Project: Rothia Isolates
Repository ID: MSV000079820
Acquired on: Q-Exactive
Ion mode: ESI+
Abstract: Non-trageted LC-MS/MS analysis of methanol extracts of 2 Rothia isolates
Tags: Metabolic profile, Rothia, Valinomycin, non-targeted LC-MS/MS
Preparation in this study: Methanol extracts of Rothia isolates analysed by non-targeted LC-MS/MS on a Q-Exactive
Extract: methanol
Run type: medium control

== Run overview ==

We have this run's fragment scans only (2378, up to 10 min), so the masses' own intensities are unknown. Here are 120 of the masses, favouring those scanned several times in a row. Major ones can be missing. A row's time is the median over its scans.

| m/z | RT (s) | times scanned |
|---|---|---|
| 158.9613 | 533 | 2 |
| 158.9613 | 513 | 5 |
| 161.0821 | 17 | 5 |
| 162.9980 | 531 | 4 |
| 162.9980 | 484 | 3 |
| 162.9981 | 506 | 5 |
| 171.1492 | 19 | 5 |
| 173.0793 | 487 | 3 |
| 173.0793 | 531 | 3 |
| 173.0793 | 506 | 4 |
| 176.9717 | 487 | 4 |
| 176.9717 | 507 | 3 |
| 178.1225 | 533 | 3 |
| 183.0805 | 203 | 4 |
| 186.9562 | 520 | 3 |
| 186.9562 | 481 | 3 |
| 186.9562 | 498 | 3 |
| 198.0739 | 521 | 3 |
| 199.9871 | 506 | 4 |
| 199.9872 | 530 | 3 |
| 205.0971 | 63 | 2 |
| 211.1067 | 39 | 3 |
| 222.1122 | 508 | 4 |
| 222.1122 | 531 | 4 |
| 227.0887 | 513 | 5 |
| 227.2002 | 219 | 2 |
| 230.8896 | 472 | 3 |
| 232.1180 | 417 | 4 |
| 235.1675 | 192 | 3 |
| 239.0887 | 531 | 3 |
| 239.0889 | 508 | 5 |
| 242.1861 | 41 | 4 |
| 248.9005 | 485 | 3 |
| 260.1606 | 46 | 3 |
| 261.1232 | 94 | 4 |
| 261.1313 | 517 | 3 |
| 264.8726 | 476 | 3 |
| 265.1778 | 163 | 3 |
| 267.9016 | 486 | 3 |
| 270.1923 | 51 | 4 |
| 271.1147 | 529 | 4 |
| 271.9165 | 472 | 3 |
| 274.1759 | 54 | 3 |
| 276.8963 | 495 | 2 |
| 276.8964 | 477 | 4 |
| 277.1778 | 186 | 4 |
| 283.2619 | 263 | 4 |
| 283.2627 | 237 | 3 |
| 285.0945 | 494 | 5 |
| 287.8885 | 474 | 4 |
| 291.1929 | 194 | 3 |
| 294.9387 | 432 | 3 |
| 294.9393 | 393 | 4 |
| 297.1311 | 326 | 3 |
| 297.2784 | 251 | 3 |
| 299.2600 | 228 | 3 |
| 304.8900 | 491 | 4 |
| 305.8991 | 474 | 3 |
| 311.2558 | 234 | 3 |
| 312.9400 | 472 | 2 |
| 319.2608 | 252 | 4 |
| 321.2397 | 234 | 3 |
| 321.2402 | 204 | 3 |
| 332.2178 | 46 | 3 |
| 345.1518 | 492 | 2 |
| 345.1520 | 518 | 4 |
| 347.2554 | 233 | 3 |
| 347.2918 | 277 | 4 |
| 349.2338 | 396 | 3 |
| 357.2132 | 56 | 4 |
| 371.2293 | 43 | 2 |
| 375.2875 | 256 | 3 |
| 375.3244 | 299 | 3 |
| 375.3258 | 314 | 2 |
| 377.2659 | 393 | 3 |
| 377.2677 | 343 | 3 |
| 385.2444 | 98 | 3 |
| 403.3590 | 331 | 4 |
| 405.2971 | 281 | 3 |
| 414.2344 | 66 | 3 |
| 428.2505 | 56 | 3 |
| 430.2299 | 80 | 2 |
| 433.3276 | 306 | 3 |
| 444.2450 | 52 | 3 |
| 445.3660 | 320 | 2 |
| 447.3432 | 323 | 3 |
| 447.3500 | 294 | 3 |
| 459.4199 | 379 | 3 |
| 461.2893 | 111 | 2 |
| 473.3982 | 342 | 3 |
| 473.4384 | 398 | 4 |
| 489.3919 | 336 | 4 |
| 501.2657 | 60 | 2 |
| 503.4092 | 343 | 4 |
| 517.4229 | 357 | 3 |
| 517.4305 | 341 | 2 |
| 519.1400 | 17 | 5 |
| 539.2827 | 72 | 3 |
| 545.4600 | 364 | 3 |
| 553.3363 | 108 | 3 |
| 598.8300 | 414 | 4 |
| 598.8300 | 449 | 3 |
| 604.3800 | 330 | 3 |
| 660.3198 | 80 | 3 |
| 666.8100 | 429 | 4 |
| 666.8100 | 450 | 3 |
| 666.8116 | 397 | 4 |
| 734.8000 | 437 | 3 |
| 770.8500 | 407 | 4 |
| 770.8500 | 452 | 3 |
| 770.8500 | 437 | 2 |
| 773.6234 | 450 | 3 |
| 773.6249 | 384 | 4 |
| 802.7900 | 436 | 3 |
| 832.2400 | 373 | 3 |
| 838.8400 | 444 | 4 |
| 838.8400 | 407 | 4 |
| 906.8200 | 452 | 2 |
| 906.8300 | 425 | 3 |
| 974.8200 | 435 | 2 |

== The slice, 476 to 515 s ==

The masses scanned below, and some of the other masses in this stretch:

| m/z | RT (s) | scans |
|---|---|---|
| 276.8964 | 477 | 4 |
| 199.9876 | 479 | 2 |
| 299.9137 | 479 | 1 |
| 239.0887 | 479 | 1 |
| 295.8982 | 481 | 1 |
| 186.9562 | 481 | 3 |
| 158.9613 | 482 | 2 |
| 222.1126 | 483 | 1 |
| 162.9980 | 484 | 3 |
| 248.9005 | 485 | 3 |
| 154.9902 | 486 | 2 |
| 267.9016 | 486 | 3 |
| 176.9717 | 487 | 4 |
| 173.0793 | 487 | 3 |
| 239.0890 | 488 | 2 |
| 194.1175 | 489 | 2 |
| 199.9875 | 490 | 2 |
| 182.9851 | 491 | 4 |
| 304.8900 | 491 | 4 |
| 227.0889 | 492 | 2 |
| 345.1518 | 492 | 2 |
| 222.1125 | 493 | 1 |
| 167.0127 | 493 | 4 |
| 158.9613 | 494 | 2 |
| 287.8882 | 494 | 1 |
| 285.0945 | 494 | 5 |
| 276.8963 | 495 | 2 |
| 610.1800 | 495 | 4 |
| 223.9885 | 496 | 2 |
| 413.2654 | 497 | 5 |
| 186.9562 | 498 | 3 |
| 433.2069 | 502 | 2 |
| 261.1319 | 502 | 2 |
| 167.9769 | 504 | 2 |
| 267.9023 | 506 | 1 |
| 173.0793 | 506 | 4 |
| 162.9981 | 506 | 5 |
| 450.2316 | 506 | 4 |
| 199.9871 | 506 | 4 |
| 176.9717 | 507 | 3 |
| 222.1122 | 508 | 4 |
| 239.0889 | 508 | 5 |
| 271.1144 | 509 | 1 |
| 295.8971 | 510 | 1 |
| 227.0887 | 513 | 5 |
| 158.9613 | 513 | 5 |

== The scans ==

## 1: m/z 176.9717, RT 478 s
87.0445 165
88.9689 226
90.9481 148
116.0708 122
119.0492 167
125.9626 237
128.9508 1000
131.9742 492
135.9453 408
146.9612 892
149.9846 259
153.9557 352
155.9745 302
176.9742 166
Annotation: Reads as inorganic or metal-containing ion.

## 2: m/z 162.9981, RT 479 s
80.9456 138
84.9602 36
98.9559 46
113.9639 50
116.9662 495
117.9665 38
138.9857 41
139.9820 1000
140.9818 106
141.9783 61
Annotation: Reads as inorganic or metal-containing ion.

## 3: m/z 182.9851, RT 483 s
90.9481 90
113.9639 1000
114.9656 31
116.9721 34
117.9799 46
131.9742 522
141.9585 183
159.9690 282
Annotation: Reads as inorganic or metal-containing ion.

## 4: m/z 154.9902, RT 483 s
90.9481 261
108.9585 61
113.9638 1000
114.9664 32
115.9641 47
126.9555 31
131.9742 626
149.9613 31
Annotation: Reads as inorganic or metal-containing ion.

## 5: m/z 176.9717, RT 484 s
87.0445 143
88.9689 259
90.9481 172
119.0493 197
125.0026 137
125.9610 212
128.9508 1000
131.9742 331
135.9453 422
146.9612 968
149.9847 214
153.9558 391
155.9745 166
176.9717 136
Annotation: Reads as inorganic or metal-containing ion.

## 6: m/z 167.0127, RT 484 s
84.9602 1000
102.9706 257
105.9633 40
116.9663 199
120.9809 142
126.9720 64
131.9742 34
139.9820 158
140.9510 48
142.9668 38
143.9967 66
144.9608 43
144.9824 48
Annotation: Reads as inorganic or metal-containing ion.

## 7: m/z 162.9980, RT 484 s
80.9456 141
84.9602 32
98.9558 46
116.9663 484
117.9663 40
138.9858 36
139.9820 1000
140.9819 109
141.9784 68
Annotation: Reads as inorganic or metal-containing ion.

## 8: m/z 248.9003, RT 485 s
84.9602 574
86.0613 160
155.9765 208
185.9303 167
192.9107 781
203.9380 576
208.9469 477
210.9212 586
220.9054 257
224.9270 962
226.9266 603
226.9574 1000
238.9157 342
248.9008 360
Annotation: Reads as inorganic or metal-containing ion.

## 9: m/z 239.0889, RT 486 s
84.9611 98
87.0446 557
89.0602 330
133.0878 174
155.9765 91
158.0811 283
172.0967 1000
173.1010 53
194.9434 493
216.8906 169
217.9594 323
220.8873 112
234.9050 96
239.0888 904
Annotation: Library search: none. Formula: undetermined. Fragments with one fitting formula: 172.0967 C8H14NO3+, 158.0811 C7H12NO3+, 89.0602 C4H9O2+, 87.0446 C4H7O2+.

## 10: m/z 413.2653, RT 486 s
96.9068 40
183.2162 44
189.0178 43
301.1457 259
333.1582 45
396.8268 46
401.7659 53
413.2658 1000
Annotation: Tentatively Dioctyl Phthalate, CCCCCCCCOC(=O)c1ccccc1C(=O)OCCCCCCCC or a related isomer (C24H38O4, [M+Na]+).

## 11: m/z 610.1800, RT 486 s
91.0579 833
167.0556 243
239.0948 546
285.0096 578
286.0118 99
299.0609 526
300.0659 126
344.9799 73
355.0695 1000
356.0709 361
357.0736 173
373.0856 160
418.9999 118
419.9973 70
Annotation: Reads as siloxane background ion.

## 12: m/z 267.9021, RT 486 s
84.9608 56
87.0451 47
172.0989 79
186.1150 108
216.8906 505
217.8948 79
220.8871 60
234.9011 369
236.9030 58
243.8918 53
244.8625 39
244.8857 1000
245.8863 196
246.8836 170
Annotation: Reads as inorganic or metal-containing ion.

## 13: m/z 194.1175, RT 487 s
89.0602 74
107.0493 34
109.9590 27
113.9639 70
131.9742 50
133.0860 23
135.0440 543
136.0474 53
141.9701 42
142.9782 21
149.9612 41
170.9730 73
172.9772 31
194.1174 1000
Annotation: Best ion formula, uncertain: C11H16NO2+. A better scan would help confirm this.
Peak assignments:
- 107.0493: C7H7O+ (C4H9NO lost)
- 135.0440: C8H7O2+ (C3H9N lost)
- 194.1174: precursor
Candidates for C11H16NO2 [M]+, with the chance of each:
- (4-carboxyphenyl)methyl-trimethylazanium, C[N+](C)(C)Cc1ccc(C(=O)O)cc1: 17%
- other: 83%

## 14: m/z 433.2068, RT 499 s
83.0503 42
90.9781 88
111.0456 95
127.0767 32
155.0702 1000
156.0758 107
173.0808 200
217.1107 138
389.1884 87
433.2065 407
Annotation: Best ion formula, uncertain: C20H33O10+. This ion alone may not settle the call.
Peak assignments:
- 155.0702: C8H11O3+
- 173.0808: C8H13O4+
- 433.2065: precursor

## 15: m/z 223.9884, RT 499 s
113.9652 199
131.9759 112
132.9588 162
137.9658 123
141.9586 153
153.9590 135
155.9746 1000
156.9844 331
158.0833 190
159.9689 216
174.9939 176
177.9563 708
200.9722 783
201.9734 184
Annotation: Reads as inorganic or metal-containing ion.

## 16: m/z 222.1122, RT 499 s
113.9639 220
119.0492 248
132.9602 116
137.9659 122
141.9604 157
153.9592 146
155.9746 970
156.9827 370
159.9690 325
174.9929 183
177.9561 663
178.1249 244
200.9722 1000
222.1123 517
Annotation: Best ion formula, uncertain: C12H16NO3+. This spectrum alone may not be enough to confirm it. Some main peaks are unassigned, so the spectrum may be mixed.

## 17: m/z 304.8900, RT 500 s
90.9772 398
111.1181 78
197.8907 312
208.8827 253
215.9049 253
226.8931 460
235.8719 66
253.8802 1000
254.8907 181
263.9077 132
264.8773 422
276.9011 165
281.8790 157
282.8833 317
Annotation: Reads as inorganic or metal-containing ion.

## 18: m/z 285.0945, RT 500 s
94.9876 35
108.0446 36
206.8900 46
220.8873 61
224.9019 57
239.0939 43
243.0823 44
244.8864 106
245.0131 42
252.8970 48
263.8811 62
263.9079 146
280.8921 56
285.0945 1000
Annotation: Reads as inorganic or metal-containing ion. A better scan would help confirm this.

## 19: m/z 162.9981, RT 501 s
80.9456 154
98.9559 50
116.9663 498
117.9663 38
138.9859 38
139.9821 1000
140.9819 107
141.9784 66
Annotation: Reads as inorganic or metal-containing ion.

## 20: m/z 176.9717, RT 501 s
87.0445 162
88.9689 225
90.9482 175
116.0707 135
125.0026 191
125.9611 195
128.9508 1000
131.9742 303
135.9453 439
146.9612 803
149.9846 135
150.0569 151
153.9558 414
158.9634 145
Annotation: Reads as inorganic or metal-containing ion.

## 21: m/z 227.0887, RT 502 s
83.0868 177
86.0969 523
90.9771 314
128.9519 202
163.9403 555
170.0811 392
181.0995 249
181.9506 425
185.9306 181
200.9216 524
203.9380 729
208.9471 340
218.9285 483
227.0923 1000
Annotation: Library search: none. Formula: undetermined. Fragments with one fitting formula: 170.0811 C8H12NO3+.

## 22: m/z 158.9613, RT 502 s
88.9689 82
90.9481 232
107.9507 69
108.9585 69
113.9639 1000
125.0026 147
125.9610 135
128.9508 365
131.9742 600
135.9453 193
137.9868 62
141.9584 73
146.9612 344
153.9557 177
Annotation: Reads as salt cluster ion.

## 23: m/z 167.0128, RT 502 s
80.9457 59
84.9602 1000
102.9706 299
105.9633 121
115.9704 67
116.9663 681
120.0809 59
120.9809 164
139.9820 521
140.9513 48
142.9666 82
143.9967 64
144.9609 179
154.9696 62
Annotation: Reads as inorganic or metal-containing ion.

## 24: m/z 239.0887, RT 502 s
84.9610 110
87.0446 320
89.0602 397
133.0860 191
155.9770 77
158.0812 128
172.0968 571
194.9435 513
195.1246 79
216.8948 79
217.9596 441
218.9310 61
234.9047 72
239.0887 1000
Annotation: Best ion formula, uncertain: C10H16NaO5+. This spectrum alone may not be enough to confirm it.

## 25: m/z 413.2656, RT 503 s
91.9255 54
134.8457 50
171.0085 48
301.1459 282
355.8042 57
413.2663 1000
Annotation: Best ion formula, uncertain: C24H38NaO4+.

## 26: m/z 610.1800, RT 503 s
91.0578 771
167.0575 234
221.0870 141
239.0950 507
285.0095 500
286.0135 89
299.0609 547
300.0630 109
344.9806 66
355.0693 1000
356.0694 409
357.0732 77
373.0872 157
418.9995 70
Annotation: Reads as siloxane background ion.

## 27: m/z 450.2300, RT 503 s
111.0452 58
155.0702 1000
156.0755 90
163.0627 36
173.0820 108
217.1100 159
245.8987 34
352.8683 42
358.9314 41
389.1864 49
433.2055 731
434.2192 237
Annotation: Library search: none. Formula: undetermined. Fragments with one fitting formula: 173.0820 C9H9N4+, 155.0702 C8H11O3+.

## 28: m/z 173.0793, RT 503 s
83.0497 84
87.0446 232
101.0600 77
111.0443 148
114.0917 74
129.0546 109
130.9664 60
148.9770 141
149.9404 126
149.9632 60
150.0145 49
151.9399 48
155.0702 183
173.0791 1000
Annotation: Possibly a dimer of the ion at 87.0446. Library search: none. Formula: undetermined. Fragments with one fitting formula: 155.0702 C8H11O3+, 129.0546 C6H9O3+, 111.0443 C6H7O2+, 101.0600 C5H9O2+.

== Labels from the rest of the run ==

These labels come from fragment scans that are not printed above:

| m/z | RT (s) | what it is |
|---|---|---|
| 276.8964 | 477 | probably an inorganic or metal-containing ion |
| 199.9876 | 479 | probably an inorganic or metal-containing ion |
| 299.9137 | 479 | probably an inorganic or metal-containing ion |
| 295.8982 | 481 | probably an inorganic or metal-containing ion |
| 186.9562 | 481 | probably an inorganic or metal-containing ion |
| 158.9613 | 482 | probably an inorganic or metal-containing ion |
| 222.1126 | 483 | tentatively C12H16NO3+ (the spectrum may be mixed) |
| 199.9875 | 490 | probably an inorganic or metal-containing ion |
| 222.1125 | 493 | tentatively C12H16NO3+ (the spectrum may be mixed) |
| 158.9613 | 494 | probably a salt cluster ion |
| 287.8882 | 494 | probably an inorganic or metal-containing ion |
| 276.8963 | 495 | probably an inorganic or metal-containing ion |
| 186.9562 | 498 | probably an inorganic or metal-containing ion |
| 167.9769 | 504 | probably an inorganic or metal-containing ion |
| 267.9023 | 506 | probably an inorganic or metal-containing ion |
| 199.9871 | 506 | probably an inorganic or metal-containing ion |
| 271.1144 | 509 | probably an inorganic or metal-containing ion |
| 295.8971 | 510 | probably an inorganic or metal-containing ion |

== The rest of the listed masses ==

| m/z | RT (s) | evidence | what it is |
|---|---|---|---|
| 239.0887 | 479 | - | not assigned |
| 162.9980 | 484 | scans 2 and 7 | probably an inorganic or metal-containing ion |
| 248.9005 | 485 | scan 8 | probably an inorganic or metal-containing ion |
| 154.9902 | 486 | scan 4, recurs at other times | probably an inorganic or metal-containing ion (perhaps background, or a peak's tail) |
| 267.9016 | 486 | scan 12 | probably an inorganic or metal-containing ion |
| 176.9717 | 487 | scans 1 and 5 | probably an inorganic or metal-containing ion |
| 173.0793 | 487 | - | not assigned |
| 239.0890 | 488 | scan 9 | not assigned |
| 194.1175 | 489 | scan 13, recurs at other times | tentatively C11H16NO2+ (perhaps background, or a peak's tail) |
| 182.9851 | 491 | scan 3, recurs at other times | probably an inorganic or metal-containing ion (perhaps background, or a peak's tail) |
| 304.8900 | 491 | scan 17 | probably an inorganic or metal-containing ion |
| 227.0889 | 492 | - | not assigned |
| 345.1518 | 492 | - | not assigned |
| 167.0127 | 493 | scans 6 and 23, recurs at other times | probably an inorganic or metal-containing ion (perhaps background, or a peak's tail) |
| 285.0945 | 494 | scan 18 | probably an inorganic or metal-containing ion |
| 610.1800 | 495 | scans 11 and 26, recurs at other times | probably a siloxane background ion (perhaps background, or a peak's tail) |
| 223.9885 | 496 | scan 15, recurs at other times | probably an inorganic or metal-containing ion (perhaps background, or a peak's tail) |
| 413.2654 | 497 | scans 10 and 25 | tentatively Dioctyl Phthalate or an isomer, C24H38O4 [M+Na]+, usually a lab contaminant |
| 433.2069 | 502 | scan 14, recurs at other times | tentatively C20H33O10+ (perhaps background, or a peak's tail) |
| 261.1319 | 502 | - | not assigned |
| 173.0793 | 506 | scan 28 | not assigned |
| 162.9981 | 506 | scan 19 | probably an inorganic or metal-containing ion |
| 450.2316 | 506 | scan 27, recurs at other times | not assigned (perhaps background, or a peak's tail) |
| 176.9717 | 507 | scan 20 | probably an inorganic or metal-containing ion |
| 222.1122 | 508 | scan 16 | tentatively C12H16NO3+ (the spectrum may be mixed) |
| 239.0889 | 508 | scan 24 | tentatively C10H16NaO5+ |
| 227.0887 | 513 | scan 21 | not assigned |
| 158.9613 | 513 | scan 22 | probably a salt cluster ion |